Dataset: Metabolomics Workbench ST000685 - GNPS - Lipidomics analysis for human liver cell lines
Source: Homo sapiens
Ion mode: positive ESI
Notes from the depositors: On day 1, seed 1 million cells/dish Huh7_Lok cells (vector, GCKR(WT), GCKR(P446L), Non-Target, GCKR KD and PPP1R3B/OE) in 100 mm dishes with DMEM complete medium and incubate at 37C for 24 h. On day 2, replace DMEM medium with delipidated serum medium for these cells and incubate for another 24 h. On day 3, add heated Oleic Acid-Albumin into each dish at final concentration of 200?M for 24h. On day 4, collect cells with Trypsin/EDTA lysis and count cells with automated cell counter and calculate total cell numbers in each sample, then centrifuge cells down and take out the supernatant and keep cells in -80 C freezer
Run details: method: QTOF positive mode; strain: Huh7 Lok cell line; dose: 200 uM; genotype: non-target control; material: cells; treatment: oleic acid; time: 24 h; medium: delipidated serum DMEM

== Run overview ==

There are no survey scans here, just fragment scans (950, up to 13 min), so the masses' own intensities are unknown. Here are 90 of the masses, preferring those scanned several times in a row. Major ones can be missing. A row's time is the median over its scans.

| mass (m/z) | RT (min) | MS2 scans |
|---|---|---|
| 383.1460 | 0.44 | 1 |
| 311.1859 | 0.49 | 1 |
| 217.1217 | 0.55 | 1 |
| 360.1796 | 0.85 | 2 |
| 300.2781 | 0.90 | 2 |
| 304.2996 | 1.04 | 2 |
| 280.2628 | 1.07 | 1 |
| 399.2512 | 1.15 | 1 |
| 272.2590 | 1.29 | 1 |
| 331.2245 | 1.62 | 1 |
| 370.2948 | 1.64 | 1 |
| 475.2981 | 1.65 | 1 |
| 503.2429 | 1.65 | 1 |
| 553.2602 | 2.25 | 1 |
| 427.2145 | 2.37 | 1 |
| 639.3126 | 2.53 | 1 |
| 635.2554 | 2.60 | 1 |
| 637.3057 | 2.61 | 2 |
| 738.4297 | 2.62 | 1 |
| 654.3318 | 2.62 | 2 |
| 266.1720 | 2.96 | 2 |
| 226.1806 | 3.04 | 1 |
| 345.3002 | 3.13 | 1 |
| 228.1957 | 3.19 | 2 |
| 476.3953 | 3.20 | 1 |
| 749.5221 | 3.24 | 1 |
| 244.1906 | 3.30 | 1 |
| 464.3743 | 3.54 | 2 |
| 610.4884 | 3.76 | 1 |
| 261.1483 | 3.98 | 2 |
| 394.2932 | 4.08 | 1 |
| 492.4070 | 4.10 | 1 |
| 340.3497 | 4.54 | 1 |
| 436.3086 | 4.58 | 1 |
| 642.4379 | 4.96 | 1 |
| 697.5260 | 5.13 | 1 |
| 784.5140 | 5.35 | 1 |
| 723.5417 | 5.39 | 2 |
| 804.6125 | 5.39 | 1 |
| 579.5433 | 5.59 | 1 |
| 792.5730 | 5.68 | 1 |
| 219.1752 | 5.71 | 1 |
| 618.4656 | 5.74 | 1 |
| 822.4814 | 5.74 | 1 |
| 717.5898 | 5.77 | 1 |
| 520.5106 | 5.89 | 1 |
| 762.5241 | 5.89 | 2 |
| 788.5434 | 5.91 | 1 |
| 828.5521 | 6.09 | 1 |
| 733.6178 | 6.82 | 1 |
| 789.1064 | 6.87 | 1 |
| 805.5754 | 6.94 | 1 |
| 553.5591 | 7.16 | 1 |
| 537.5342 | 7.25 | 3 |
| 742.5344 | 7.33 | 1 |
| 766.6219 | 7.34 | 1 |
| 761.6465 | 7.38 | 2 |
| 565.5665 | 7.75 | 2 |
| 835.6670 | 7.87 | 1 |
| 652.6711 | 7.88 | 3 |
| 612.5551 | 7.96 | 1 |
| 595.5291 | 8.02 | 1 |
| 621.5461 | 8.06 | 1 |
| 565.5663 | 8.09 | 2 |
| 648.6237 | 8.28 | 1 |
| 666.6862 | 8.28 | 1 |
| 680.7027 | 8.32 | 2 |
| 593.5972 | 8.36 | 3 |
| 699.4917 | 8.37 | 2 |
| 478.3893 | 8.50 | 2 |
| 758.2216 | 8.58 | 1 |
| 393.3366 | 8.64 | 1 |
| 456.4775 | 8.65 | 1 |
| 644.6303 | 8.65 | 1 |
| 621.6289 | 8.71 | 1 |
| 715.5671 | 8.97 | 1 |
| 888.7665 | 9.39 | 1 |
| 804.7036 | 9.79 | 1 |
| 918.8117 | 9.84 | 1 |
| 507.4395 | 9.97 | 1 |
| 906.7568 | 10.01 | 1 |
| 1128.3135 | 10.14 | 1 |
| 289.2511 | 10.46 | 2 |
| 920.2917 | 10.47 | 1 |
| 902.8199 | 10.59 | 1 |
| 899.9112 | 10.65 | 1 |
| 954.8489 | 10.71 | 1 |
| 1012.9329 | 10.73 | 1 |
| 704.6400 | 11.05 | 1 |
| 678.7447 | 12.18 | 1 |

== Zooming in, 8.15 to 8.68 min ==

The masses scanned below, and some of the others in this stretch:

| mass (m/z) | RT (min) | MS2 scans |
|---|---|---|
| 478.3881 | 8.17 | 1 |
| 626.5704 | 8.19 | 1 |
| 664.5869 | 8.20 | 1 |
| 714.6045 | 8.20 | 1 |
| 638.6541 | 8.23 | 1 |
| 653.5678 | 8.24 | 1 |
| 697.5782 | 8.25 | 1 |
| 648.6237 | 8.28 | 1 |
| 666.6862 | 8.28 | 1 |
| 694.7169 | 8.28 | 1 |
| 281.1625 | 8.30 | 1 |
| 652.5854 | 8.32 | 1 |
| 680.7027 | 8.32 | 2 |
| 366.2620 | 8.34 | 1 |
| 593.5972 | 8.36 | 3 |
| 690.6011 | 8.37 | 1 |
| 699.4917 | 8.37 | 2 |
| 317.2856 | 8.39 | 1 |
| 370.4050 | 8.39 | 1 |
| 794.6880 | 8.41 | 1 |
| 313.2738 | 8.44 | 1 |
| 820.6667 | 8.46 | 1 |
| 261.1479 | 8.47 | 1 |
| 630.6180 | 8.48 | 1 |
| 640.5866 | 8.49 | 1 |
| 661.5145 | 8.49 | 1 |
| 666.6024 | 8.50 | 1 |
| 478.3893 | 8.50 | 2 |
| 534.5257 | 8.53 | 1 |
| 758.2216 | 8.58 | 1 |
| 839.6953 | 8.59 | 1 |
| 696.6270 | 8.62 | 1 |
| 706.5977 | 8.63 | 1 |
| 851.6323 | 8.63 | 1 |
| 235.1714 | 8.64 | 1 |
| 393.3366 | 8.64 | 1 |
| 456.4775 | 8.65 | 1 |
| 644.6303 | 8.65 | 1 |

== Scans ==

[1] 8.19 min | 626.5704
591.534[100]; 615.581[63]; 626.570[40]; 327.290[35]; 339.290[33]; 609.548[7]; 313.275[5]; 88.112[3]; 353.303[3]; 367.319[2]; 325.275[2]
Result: Composition C38H76NO5+; not identified further. Confidence 1.00. Likely class: Glycerolipids.
Annotated peaks:
  626.570 C38H76NO5+ (precursor)
  591.534 C38H71O4+ loss of H2O + NH3
  327.290 C20H39O3+

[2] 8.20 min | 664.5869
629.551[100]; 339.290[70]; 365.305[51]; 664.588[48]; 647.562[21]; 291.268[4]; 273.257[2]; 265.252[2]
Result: The fragments point to diacylglycerol: DG 18:1_20:2, C41H74O5, [M+NH4]+. Chain lengths come from the fragments; sn-positions and double-bond positions are open.
Annotated peaks:
  664.588 C41H78NO5+ (precursor)
  647.562 C41H75O5+ loss of NH3
  629.551 C41H73O4+ loss of H2O + NH3
  365.305 C23H41O3+
  339.290 C21H39O3+

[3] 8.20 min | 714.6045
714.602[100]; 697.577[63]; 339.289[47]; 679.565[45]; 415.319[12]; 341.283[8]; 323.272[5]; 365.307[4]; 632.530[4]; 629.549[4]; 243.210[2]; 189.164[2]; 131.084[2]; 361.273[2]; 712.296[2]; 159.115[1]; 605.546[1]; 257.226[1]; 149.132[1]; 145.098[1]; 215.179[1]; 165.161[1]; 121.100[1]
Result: Fragments are those of a diacylglycerol. Mass fits DG 18:1_24:5, C45H76O5, as [M+NH4]+. Chain lengths come from the fragments; sn-positions and double-bond positions are open.
Annotated peaks:
  714.602 C45H80NO5+ (precursor)
  697.577 C45H77O5+ loss of NH3
  679.565 C45H75O4+ loss of H2O + NH3
  629.549 C41H73O4+ loss of C4H7NO
  415.319 C27H43O3+
  341.283 C24H37O+
  339.289 C21H39O3+
  323.272 C24H35+

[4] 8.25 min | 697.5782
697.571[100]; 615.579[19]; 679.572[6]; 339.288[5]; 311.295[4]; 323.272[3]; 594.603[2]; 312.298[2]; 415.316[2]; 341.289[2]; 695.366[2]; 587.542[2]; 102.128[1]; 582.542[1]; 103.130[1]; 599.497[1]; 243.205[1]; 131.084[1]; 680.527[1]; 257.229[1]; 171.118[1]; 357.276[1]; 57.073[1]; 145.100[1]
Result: Appears at about the same time as scan 3, and the two masses fit one molecule, C45H76O5, as [M+NH4]+ there and [M+H]+ here. The ion is then C45H77O5+.

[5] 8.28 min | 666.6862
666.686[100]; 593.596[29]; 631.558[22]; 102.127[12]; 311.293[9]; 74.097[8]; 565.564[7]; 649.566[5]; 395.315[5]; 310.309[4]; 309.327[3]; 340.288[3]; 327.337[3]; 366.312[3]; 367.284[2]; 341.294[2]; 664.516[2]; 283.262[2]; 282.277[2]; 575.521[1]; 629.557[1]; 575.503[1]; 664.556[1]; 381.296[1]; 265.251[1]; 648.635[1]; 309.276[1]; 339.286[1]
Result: Fragments with one fitting formula: 102.127 C6H16N+, 74.097 C4H12N+.

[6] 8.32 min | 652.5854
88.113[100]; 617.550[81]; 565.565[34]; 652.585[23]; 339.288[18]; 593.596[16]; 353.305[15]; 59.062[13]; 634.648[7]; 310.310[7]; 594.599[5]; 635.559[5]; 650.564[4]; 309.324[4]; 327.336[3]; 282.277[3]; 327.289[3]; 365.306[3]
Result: Composition C40H78NO5+; not identified further. Confidence 0.99. Likely class: Glycerolipids.
Annotated peaks:
  652.585 C40H78NO5+ (precursor)
  635.559 C40H75O5+ loss of NH3
  617.550 C40H73O4+ loss of H2O + NH3
  353.305 C22H41O3+
  339.288 C21H39O3+
  310.310 C20H40NO+

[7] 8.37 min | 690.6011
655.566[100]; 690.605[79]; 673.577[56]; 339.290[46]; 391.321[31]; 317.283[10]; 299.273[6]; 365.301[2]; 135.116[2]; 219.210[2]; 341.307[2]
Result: diacylglycerol; DG 18:1_22:3; C43H76O5; [M+NH4]+. Chain lengths come from the fragments; sn-positions and double-bond positions are open.
Annotated peaks:
  690.605 C43H80NO5+ (precursor)
  673.577 C43H77O5+ loss of NH3
  655.566 C43H75O4+ loss of H2O + NH3
  391.321 C25H43O3+
  339.290 C21H39O3+
  317.283 C22H37O+
  299.273 C22H35+

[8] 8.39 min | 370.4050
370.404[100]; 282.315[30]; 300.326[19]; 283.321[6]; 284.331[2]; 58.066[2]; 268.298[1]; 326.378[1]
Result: Composition C24H52NO+; not identified further. Confidence 0.99. Likely class: Organonitrogen compounds.
Annotated peaks:
  370.404 C24H52NO+ (precursor)
  300.326 C19H42NO+ loss of C5H10
  284.331 C19H42N+ loss of C5H10O
  282.315 C19H40N+ loss of C5H12O
  268.298 C18H38N+

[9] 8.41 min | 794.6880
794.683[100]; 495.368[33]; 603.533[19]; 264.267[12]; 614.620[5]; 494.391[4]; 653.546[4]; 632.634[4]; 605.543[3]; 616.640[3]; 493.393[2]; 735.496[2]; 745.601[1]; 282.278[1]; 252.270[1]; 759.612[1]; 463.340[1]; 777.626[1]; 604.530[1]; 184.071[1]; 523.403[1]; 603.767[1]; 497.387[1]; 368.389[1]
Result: Ion C48H92NO7+, likely [M+H-H2O]+ of C48H93NO8; structure open. Confidence 0.91.
Annotated peaks:
  794.683 C48H92NO7+ (precursor)
  632.634 C42H82NO2+
  616.640 C42H82NO+
  614.620 C42H80NO+
  603.533 C39H71O4+
  495.368 C29H51O6+
  282.278 C18H36NO+
  264.267 C18H34N+

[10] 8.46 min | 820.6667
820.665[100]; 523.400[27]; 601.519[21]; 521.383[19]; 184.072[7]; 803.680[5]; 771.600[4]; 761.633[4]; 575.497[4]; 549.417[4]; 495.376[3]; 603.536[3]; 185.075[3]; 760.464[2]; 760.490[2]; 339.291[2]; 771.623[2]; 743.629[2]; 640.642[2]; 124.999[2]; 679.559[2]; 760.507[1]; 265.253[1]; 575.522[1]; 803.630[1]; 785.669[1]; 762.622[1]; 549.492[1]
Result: Ion C49H90NO8+, likely [M+NH4]+ of C49H86O8; structure open. Confidence 0.78.
Annotated peaks:
  820.665 C49H90NO8+ (precursor)
  762.622 C46H84NO7+ loss of C3H6O
  603.536 C39H71O4+
  601.519 C39H69O4+
  575.522 C34H71O6+
  523.400 C31H55O6+
  521.383 C31H53O6+
  265.253 C18H33O+

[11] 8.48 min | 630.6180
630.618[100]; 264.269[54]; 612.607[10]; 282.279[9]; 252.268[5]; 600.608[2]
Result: Lipid: Cer 18:1;O2/24:1 (C42H81NO3, [M+H-H2O]+).
Annotated peaks:
  630.618 C42H80NO2+ (precursor)
  612.607 C42H78NO+ loss of H2O
  600.608 C41H78NO+ loss of CH2O
  282.279 C18H36NO+
  264.269 C18H34N+
  252.268 C17H34N+

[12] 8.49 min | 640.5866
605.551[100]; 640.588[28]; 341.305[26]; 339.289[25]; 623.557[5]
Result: [M+NH4]+ of DG 18:0_18:1, C39H74O5 (rule-based lipid annotation).
Annotated peaks:
  640.588 C39H78NO5+ (precursor)
  623.557 C39H75O5+ loss of NH3
  605.551 C39H73O4+ loss of H2O + NH3
  341.305 C21H41O3+
  339.289 C21H39O3+

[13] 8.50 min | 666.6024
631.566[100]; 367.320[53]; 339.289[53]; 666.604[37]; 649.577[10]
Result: Level 3: DG 18:1_20:1 | C41H76O5 | [M+NH4]+. Double-bond positions are not determined.
Annotated peaks:
  666.604 C41H80NO5+ (precursor)
  649.577 C41H77O5+ loss of NH3
  631.566 C41H75O4+ loss of H2O + NH3
  367.320 C23H43O3+
  339.289 C21H39O3+

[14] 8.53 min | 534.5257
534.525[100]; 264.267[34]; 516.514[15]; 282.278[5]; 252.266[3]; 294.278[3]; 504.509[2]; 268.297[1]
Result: ceramide; Cer 18:1;O2/17:0; C35H69NO3; [M+H-H2O]+.
Annotated peaks:
  534.525 C35H68NO2+ (precursor)
  516.514 C35H66NO+ loss of H2O
  504.509 C34H66NO+ loss of CH2O
  294.278 C19H36NO+
  282.278 C18H36NO+
  268.297 C18H38N+
  264.267 C18H34N+

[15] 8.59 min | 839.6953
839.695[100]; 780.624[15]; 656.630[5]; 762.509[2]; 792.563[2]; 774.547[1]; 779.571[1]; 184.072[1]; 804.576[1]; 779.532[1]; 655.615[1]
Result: Probably SM 42:0;O2, C47H97N2O6P, as [M+Na]+. Confidence 0.89.
Annotated peaks:
  839.695 C47H97N2NaO6P+ (precursor)
  780.624 C44H88NNaO6P+ loss of C3H9N

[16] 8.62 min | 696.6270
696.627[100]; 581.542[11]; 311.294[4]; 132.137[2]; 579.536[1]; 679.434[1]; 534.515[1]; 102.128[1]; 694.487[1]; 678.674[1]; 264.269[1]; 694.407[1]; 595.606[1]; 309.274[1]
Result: Fragments with one fitting formula: 132.137 C7H18NO+, 102.128 C6H16N+.

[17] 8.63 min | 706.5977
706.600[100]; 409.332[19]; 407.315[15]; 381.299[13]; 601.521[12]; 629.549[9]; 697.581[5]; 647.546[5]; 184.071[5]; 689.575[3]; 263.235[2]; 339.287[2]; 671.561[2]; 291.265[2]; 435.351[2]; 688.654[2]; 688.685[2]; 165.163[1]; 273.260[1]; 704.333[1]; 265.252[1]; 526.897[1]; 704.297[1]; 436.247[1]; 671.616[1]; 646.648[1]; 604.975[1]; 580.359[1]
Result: Composition C43H80NO6+; not identified further. Confidence 0.98. Likely class: Glycerolipids.
Annotated peaks:
  706.600 C43H80NO6+ (precursor)
  671.561 C43H75O5+ loss of H2O + NH3
  647.546 C40H73NO5+•
  629.549 C41H73O4+ loss of C2H7NO2
  409.332 C25H45O4+
  407.315 C25H43O4+
  381.299 C23H41O4+
  339.287 C21H39O3+
  265.252 C18H33O+
  263.235 C18H31O+
  165.163 C12H21+

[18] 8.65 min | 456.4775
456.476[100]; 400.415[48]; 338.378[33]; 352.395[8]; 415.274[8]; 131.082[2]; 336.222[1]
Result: Composition C29H62NO2+; not identified further. Confidence 0.97.
Annotated peaks:
  456.476 C29H62NO2+ (precursor)
  400.415 C25H54NO2+ loss of C4H8
  352.395 C24H50N+
  338.378 C23H48N+

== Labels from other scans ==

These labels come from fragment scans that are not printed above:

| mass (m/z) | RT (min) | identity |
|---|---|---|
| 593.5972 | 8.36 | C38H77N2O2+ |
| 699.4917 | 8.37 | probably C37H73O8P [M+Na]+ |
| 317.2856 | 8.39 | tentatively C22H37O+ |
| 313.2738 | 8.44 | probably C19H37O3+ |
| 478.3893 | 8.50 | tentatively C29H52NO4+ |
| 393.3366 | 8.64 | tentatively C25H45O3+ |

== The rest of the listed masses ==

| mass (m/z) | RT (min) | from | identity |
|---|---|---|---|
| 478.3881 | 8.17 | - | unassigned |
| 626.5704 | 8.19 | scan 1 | C38H76NO5+ |
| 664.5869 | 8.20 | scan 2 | DG 18:1_20:2, C41H74O5 [M+NH4]+ |
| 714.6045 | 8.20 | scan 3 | DG 18:1_24:5, C45H76O5 [M+NH4]+ |
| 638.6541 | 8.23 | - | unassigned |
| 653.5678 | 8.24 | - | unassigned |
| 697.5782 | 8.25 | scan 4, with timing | probably [M+H]+ of the molecule that gives 714.6045 (DG 18:1_24:5) |
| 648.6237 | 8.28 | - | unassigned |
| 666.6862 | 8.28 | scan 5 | unassigned |
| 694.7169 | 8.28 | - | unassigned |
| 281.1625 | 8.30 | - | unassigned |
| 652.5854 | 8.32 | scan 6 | C40H78NO5+ |
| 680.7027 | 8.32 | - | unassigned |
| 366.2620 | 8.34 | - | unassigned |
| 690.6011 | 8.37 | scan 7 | DG 18:1_22:3, C43H76O5 [M+NH4]+ |
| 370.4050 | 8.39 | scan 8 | C24H52NO+ |
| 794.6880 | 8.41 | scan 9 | probably C48H93NO8 [M+H-H2O]+ |
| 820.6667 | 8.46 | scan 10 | probably C49H86O8 [M+NH4]+ |
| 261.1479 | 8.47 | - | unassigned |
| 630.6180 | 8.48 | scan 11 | Cer 18:1;O2/24:1, C42H81NO3 [M+H-H2O]+ |
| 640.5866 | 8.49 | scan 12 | DG 18:0_18:1, C39H74O5 [M+NH4]+ |
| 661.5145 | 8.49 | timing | probably [M+K]+ of the molecule that gives 640.5866 (DG 18:0_18:1) |
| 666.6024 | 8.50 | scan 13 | DG 18:1_20:1, C41H76O5 [M+NH4]+ |
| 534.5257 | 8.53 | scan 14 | Cer 18:1;O2/17:0, C35H69NO3 [M+H-H2O]+ |
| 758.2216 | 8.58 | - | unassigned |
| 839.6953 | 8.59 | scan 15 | likely SM 42:0;O2, C47H97N2O6P [M+Na]+ |
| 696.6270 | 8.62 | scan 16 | unassigned |
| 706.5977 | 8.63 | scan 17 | C43H80NO6+ |
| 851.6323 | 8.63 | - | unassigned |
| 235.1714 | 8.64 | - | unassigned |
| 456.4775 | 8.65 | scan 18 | C29H62NO2+ |
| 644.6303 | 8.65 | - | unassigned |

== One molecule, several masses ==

- At 8.20 min, 2 masses probably come from one molecule, DG 18:1_24:5 (C45H76O5): 714.6045 [M+NH4]+ and 697.5782 [M+H]+.
- At 8.49 min, 2 masses probably come from one molecule, DG 18:0_18:1 (C39H74O5): 640.5866 [M+NH4]+ and 661.5145 [M+K]+.